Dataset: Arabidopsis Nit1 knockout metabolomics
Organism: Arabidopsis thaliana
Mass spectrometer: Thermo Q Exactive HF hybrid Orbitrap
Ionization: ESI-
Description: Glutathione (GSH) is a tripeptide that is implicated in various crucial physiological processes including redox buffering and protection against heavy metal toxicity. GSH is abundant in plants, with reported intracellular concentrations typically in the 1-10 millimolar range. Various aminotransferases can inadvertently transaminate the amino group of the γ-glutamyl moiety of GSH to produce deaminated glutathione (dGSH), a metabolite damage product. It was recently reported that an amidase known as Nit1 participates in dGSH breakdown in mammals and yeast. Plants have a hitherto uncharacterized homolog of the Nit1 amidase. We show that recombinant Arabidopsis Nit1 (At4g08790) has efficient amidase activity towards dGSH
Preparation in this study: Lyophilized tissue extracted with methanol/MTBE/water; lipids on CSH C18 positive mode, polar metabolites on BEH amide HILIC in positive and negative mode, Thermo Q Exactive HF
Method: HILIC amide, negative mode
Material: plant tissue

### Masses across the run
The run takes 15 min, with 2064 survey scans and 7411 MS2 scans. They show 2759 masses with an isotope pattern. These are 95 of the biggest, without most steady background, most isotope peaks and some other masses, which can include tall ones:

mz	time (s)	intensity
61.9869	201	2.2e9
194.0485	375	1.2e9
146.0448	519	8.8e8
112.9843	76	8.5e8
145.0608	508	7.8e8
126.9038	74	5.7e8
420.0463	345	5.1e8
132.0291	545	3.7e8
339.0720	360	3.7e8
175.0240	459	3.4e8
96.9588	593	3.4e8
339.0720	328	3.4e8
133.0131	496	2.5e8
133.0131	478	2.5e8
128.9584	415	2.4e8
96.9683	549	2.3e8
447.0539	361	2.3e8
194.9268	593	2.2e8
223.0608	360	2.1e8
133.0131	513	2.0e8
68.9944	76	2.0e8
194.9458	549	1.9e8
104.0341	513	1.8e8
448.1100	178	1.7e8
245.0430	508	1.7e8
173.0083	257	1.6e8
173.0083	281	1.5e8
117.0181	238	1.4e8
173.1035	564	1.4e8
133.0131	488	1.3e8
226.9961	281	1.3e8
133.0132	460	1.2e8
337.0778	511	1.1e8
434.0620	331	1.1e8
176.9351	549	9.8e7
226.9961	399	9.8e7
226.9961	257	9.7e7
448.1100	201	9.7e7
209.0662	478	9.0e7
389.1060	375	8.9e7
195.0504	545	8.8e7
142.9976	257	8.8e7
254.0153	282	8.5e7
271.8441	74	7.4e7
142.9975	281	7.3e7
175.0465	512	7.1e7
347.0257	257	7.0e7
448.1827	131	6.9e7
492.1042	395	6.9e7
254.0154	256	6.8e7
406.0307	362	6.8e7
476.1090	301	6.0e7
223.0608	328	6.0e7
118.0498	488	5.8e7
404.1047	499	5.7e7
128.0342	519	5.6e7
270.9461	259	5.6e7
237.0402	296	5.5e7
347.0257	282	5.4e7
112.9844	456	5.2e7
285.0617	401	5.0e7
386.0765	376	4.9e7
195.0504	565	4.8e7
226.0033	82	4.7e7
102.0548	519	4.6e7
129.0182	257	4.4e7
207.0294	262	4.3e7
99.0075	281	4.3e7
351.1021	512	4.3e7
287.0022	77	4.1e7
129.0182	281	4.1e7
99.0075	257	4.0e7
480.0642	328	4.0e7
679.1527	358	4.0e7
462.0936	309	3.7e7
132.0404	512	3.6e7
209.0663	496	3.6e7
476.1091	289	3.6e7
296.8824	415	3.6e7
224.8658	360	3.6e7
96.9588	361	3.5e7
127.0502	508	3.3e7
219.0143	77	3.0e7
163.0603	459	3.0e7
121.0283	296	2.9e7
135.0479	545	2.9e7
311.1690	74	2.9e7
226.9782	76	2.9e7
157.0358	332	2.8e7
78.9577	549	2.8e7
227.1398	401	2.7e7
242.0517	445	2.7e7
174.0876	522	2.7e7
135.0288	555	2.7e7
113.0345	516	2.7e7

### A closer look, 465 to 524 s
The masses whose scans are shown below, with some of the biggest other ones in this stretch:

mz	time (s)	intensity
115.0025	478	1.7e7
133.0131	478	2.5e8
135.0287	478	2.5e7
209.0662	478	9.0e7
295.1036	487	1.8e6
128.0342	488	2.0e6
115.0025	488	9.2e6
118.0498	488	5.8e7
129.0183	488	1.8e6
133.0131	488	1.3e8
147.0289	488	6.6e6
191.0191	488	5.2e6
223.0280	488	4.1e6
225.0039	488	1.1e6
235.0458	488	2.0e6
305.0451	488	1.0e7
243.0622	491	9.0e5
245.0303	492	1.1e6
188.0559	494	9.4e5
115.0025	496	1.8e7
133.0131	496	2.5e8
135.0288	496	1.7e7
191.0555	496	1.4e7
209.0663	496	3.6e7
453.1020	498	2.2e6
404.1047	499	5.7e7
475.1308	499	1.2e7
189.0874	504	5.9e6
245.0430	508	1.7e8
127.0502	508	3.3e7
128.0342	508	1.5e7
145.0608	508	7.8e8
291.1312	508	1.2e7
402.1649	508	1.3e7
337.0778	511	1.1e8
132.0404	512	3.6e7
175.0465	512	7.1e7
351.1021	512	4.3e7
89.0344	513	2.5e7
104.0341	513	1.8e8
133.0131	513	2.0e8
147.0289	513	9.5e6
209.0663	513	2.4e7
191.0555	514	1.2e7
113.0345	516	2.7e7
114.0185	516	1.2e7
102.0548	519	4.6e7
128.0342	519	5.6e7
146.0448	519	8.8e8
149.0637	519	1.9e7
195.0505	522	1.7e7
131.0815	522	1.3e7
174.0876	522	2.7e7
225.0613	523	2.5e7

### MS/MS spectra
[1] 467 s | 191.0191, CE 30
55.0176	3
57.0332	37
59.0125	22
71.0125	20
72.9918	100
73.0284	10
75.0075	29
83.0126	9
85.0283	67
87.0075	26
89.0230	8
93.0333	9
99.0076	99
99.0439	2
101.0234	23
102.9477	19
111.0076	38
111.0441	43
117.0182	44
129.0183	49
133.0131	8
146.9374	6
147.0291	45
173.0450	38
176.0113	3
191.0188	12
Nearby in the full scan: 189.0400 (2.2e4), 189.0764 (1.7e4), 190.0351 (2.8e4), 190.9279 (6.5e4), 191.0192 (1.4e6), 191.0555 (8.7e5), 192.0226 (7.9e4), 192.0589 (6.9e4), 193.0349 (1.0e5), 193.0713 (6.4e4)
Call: Ion C6H7O7-, likely [M-H]- of C6H8O7; structure open. (p = 0.95).
Peak assignments: 191.0188 = C6H7O7- precursor | 147.0291 = C5H7O5- loss of CO2 | 133.0131 = C4H5O5- loss of C2H2O2 | 129.0183 = C5H5O4- loss of CH2O3 | 117.0182 = C4H5O4- loss of C2H2O3 | 111.0076 = C5H3O3- loss of CH4O4 | 101.0234 = C4H5O3- loss of C2H2O4 | 99.0076 = C4H3O3- loss of C2H4O4 | 89.0230 = C3H5O3- | 87.0075 = C3H3O3- | 85.0283 = C4H5O2- | 83.0126 = C4H3O2- | 75.0075 = C2H3O3- | 73.0284 = C3H5O2- | 72.9918 = C2HO3- | 71.0125 = C3H3O2- | 59.0125 = C2H3O2- | 57.0332 = C3H5O-
Chance of each structure for C6H8O7 [M-H]-: galactaro-1,5-lactone, O=C1OC(C(=O)O)C(O)C(O)C1O 0.14 | Glucaro-1,4-lactone, O=C1OC(C(O)C(=O)O)C(O)C1O 0.10 | O=C(O)C(=O)C(O)CC(O)C(=O)O (in silico) 0.04 | none of these 0.72

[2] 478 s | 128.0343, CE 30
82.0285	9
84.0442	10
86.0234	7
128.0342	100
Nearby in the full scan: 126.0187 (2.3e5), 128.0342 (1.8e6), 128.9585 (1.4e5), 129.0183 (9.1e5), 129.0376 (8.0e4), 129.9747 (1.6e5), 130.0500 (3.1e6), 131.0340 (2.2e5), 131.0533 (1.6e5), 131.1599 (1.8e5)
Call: The ion is C5H6NO3-. (p = 1.00). Class: Carboxylic acids and derivatives.
Peak assignments: 128.0342 = C5H6NO3- precursor | 86.0234 = C3H4NO2- loss of C2H2O | 84.0442 = C4H6NO- loss of CO2 | 82.0285 = C4H4NO- loss of CH2O2

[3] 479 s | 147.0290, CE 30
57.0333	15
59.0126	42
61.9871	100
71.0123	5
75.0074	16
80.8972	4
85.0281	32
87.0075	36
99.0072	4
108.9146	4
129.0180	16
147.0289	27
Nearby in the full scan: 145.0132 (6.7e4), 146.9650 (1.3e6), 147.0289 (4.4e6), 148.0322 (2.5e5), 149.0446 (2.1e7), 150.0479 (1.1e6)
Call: The ion is C5H7O5-. (p = 0.92).
Peak assignments: 147.0289 = C5H7O5- precursor | 129.0180 = C5H5O4- loss of H2O | 87.0075 = C3H3O3- loss of C2H4O2 | 85.0281 = C4H5O2- loss of CH2O3 | 75.0074 = C2H3O3- loss of C3H4O2 | 71.0123 = C3H3O2- loss of C2H4O3 | 59.0126 = C2H3O2- loss of C3H4O3 | 57.0333 = C3H5O- loss of C2H2O4

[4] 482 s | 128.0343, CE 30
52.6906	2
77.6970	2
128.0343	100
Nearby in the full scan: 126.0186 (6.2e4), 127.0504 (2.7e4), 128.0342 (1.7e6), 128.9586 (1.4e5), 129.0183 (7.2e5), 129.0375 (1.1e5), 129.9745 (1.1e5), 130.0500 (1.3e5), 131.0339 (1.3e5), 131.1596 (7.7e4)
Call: The ion is C5H6NO3-. A better scan would help confirm this.

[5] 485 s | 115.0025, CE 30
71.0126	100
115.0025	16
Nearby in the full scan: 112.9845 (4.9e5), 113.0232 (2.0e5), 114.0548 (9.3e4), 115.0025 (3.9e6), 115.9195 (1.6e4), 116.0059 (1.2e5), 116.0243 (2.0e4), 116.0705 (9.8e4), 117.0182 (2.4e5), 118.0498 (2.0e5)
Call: The ion is C4H3O4-. A better scan would help confirm this. (p = 0.90).
Peak assignments: 115.0025 = C4H3O4- precursor | 71.0126 = C3H3O2- loss of CO2

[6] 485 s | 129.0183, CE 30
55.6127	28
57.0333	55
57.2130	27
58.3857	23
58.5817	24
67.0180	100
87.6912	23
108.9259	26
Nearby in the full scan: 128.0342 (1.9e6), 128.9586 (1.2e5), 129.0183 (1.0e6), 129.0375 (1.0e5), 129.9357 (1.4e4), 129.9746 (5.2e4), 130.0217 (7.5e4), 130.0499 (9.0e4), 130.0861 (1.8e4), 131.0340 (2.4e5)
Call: Ion formula probably C5H5O4-. (p = 0.61).
Peak assignments: 67.0180 = C4H3O- loss of CH2O3 | 57.0333 = C3H5O- loss of C2O3

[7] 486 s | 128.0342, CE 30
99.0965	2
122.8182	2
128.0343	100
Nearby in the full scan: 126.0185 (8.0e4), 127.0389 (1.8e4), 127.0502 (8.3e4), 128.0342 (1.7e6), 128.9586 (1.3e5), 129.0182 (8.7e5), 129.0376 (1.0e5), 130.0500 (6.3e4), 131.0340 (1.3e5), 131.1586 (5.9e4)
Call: The ion is C5H6NO3-. A better scan would help confirm this.

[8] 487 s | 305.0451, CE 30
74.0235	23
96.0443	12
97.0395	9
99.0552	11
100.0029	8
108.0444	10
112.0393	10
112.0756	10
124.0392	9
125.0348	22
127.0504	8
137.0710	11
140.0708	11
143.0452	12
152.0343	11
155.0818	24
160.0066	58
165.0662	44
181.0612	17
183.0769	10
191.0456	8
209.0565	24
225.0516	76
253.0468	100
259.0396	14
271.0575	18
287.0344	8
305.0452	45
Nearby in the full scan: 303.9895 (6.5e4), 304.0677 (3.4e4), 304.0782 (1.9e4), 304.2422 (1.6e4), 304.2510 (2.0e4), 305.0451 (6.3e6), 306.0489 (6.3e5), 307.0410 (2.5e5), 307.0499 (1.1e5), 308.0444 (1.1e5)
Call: Ion formula probably C10H13N2O7S-. (p = 0.81).
Peak assignments: 305.0452 = C10H13N2O7S- precursor | 287.0344 = C10H11N2O6S- loss of H2O | 259.0396 = C9H11N2O5S- loss of CH2O2 | 191.0456 = C9H7N2O3- | 183.0769 = C8H11N2O3- | 181.0612 = C8H9N2O3- | 165.0662 = C8H9N2O2- | 160.0066 = C5H6NO3S- | 155.0818 = C7H11N2O2- | 152.0343 = C7H6NO3- | 143.0452 = C5H7N2O3- | 140.0708 = C7H10NO2- | 137.0710 = C7H9N2O- | 127.0504 = C5H7N2O2- | 125.0348 = C5H5N2O2- | 124.0392 = C6H6NO2- | 112.0756 = C6H10NO- | 112.0393 = C5H6NO2- | 108.0444 = C6H6NO- | 100.0029 = C3H2NO3- | 99.0552 = C4H7N2O- | 97.0395 = C4H5N2O- | 96.0443 = C5H6NO- | 74.0235 = C2H4NO2-

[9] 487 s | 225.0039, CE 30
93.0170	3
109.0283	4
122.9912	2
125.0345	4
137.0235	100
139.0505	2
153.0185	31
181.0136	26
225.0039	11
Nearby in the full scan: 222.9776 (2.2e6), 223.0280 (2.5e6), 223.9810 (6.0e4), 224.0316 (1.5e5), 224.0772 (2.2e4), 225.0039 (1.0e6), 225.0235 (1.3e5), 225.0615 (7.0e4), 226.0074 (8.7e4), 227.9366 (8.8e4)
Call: Ion C9H5O7-, likely [M-H]- of C9H6O7; structure open. (p = 0.99).
Peak assignments: 225.0039 = C9H5O7- precursor | 181.0136 = C8H5O5- loss of CO2 | 153.0185 = C7H5O4- loss of C2O3 | 137.0235 = C7H5O3- loss of C2O4
Chance of each structure for C9H6O7 [M-H]-: O=C(O)c1cc(O)c(O)c(=O)cc1C(=O)O (in silico) 0.09 | 2,4-dihydroxy-5-oxalobenzoic acid, O=C(O)C(=O)c1cc(C(=O)O)c(O)cc1O 0.05 | 5-hydroxybenzene-1,2,3-tricarboxylic acid, O=C(O)c1cc(O)cc(C(=O)O)c1C(=O)O 0.03 | none of these 0.83

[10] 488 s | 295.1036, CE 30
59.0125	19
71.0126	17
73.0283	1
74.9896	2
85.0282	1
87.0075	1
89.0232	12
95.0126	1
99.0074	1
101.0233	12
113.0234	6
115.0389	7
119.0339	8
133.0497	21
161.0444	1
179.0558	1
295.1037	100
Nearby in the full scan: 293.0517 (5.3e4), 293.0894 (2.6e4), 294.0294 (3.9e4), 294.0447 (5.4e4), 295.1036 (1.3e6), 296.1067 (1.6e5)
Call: Ion C11H19O9-, likely [M-H]- of C11H20O9; structure open. (p = 0.97).
Peak assignments: 295.1037 = C11H19O9- precursor | 133.0497 = C5H9O4- | 119.0339 = C4H7O4- | 115.0389 = C5H7O3- | 113.0234 = C5H5O3- | 101.0233 = C4H5O3- | 89.0232 = C3H5O3- | 85.0282 = C4H5O2- | 73.0283 = C3H5O2- | 71.0126 = C3H3O2- | 59.0125 = C2H3O2-

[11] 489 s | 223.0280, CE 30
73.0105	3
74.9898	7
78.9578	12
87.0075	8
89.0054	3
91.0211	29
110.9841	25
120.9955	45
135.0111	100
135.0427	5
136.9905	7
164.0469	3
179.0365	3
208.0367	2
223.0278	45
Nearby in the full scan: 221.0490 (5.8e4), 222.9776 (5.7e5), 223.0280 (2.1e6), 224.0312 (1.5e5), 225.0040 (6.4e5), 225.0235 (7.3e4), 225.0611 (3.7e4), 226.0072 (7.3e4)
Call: Ion C7H11O6S-, likely [M-H]- of C7H12O6S; structure open. (p = 0.99).
Peak assignments: 223.0278 = C7H11O6S- precursor | 136.9905 = C3H5O4S- loss of C4H6O2 | 135.0111 = C4H7O3S- loss of C3H4O3 | 120.9955 = C3H5O3S- | 91.0211 = C3H7OS- | 87.0075 = C3H3O3- | 74.9898 = C2H3OS-
Chance of each structure for C7H12O6S [M-H]-: O=C(O)C(O)CCSCC(O)C(=O)O (in silico) 0.16 | CC(O)(CSCC(O)C(=O)O)C(=O)O (in silico) 0.03 | none of these 0.81

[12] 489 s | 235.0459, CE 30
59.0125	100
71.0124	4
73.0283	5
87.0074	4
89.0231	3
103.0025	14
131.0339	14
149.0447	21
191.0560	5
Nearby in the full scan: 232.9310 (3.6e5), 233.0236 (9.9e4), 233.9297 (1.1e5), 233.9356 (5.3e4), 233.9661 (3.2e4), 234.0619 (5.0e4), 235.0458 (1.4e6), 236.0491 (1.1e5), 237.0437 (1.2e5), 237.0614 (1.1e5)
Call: Ion C8H11O8-, likely [M-H]- of C8H12O8; structure open. (p = 0.90).
Peak assignments: 191.0560 = C7H11O6- loss of CO2 | 149.0447 = C5H9O5- loss of C3H2O3 | 131.0339 = C5H7O4- | 103.0025 = C3H3O4- | 87.0074 = C3H3O3- | 73.0283 = C3H5O2- | 59.0125 = C2H3O2-

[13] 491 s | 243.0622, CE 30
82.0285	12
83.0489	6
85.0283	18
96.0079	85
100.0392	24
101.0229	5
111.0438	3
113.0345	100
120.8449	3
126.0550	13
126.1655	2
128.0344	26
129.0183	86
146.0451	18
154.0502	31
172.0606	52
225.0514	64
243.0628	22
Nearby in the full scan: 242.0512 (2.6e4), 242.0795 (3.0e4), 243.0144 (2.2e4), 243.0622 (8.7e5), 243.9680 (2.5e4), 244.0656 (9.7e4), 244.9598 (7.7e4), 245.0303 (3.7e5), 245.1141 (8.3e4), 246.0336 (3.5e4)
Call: Ion C9H11N2O6-, likely [M-H]- of C9H12N2O6; structure open. (p = 1.00). Class: Carboxylic acids and derivatives.
Peak assignments: 243.0628 = C9H11N2O6- precursor | 225.0514 = C9H9N2O5- loss of H2O | 172.0606 = C7H10NO4- loss of C2HNO2 | 154.0502 = C7H8NO3- loss of C2H3NO3 | 146.0451 = C5H8NO4- loss of C4H3NO2 | 129.0183 = C5H5O4- | 128.0344 = C5H6NO3- | 126.0550 = C6H8NO2- | 113.0345 = C4H5N2O2- | 101.0229 = C4H5O3- | 100.0392 = C4H6NO2- | 96.0079 = C4H2NO2- | 85.0283 = C4H5O2- | 83.0489 = C5H7O- | 82.0285 = C4H4NO-

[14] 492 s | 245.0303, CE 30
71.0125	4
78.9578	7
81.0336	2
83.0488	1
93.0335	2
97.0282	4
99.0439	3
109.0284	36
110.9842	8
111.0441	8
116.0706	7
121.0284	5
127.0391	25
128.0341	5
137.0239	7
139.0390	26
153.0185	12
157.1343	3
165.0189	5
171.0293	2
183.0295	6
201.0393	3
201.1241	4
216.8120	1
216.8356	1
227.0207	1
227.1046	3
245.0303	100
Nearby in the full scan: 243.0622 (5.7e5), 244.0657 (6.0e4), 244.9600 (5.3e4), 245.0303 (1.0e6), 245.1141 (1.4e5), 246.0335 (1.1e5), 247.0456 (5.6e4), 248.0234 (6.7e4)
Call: Ion C9H9O8-, likely [M-H]- of C9H10O8; structure open. (p = 0.96).
Peak assignments: 245.0303 = C9H9O8- precursor | 201.0393 = C8H9O6- loss of CO2 | 183.0295 = C8H7O5- loss of CH2O3 | 171.0293 = C7H7O5- loss of C2H2O3 | 165.0189 = C8H5O4- loss of CH4O4 | 153.0185 = C7H5O4- loss of C2H4O4 | 139.0390 = C7H7O3- | 137.0239 = C7H5O3- | 127.0391 = C6H7O3- | 121.0284 = C7H5O2- | 111.0441 = C6H7O2- | 109.0284 = C6H5O2- | 99.0439 = C5H7O2- | 97.0282 = C5H5O2- | 93.0335 = C6H5O- | 81.0336 = C5H5O- | 71.0125 = C3H3O2-

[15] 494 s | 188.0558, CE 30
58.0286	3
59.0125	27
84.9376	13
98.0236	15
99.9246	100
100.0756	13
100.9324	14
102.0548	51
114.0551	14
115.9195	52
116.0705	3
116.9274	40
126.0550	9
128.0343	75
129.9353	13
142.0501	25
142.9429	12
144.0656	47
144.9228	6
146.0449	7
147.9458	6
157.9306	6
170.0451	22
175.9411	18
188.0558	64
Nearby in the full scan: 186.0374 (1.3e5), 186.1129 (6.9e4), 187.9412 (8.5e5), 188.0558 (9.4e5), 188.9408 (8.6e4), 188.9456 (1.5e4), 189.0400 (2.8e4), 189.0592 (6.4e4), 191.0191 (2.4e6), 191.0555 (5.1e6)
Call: The ion is C7H10NO5-. (p = 1.00). Class: Carboxylic acids and derivatives.
Peak assignments: 188.0558 = C7H10NO5- precursor | 170.0451 = C7H8NO4- loss of H2O | 146.0449 = C5H8NO4- loss of C2H2O | 144.0656 = C6H10NO3- loss of CO2 | 142.0501 = C6H8NO3- loss of CH2O2 | 128.0343 = C5H6NO3- loss of C2H4O2 | 126.0550 = C6H8NO2- loss of CH2O3 | 114.0551 = C5H8NO2- loss of C2H2O3 | 102.0548 = C4H8NO2- loss of C3H2O3 | 100.0756 = C5H10NO- loss of C2O4 | 98.0236 = C4H4NO2- loss of C3H6O3 | 59.0125 = C2H3O2-

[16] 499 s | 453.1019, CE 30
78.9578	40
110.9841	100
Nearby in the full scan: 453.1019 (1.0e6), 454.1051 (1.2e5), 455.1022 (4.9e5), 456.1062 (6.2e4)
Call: Ion formula probably C13H26O15P-. (p = 0.69).
Peak assignments: 110.9841 = CH4O4P- | 78.9578 = O3P-

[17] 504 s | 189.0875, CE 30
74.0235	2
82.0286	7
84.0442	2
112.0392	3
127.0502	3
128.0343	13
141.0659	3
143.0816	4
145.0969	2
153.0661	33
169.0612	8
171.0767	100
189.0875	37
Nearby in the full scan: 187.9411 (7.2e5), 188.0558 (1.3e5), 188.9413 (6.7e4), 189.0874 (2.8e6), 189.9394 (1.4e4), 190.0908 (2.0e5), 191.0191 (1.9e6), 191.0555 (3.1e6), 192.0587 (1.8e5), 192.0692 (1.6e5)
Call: [M-H]- of C7H14N2O4; best candidate, uncertain: n5-(2-hydroxyethyl)-l-glutamine, NC(CCC(=O)NCCO)C(=O)O. (p = 0.64). Class: Carboxylic acids and derivatives.
Peak assignments: 189.0875 = C7H13N2O4- precursor | 171.0767 = C7H11N2O3- loss of H2O | 153.0661 = C7H9N2O2- loss of 2 H2O | 143.0816 = C6H11N2O2- loss of CH2O2 | 128.0343 = C5H6NO3- loss of C2H7NO | 82.0286 = C4H4NO-
Chance of each structure for C7H14N2O4 [M-H]-: n5-(2-hydroxyethyl)-l-glutamine, NC(CCC(=O)NCCO)C(=O)O 0.64 | none of these 0.36

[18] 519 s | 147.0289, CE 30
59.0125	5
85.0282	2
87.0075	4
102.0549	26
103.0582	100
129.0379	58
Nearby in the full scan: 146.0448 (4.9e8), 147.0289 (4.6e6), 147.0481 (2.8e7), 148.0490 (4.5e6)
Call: The ion is C5H7O5-. Some main peaks are unassigned, so the spectrum may be mixed. The spectrum may be mixed.

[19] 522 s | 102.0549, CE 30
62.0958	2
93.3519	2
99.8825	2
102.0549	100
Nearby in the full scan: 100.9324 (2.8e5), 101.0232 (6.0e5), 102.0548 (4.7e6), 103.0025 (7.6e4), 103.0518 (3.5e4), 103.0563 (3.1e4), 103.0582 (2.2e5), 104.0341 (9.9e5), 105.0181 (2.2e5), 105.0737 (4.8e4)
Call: The ion is C4H8NO2-. Possibly formed in the source.

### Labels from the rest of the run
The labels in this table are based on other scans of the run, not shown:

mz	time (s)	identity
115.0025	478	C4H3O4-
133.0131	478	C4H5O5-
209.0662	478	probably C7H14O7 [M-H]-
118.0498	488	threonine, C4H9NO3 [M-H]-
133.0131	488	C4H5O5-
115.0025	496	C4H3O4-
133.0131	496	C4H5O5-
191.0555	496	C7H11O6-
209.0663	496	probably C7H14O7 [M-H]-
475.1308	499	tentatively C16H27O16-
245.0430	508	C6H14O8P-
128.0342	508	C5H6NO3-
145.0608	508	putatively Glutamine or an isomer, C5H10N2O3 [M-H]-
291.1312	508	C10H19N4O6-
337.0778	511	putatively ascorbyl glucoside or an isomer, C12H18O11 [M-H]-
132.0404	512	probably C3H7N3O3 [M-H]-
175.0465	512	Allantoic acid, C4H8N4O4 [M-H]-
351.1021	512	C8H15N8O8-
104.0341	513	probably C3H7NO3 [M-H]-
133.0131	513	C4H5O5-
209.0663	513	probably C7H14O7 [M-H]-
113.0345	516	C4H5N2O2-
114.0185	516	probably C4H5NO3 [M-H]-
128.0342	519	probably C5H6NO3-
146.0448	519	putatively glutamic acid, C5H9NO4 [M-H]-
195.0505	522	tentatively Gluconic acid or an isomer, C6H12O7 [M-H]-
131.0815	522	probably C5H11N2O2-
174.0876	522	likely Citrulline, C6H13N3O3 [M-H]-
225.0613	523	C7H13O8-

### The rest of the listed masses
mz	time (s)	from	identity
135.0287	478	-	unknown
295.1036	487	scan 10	probably C11H20O9 [M-H]-
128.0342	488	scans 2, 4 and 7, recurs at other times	C5H6NO3- (perhaps background, or a peak's tail)
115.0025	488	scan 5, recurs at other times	probably C4H3O4- (perhaps background, or a peak's tail)
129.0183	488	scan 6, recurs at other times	tentatively C5H5O4- (perhaps background, or a peak's tail)
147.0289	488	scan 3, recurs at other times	C5H7O5- (perhaps background, or a peak's tail)
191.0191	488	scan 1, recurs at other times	probably C6H8O7 [M-H]- (perhaps background, or a peak's tail)
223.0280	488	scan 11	probably C7H12O6S [M-H]-
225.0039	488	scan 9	probably C9H6O7 [M-H]-
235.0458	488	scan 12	probably C8H12O8 [M-H]-
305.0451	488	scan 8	tentatively C10H13N2O7S-
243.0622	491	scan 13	probably C9H12N2O6 [M-H]-
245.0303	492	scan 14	probably C9H10O8 [M-H]-
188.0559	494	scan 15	C7H10NO5-
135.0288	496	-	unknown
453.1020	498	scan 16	tentatively C13H26O15P-
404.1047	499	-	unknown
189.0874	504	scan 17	tentatively n5-(2-hydroxyethyl)-l-glutamine, C7H14N2O4 [M-H]-
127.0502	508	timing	probably [M-H-H2O]- of the molecule that gives 145.0608 (putatively Glutamine or an isomer)
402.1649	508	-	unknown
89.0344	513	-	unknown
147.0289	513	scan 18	probably C5H7O5- (the spectrum may be mixed)
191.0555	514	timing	probably [M-H-H2O]- of the molecule that gives 209.0663 (C7H14O7)
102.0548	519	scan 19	probably C4H8NO2-
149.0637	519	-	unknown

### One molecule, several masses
- At 508 s, 2 masses probably come from one molecule, putatively Glutamine or an isomer (C5H10N2O3): 145.0608 [M-H]- and 127.0502 [M-H-H2O]-.
- At 513 s, 2 masses probably come from one molecule, C7H14O7: 209.0663 [M-H]- and 191.0555 [M-H-H2O]-.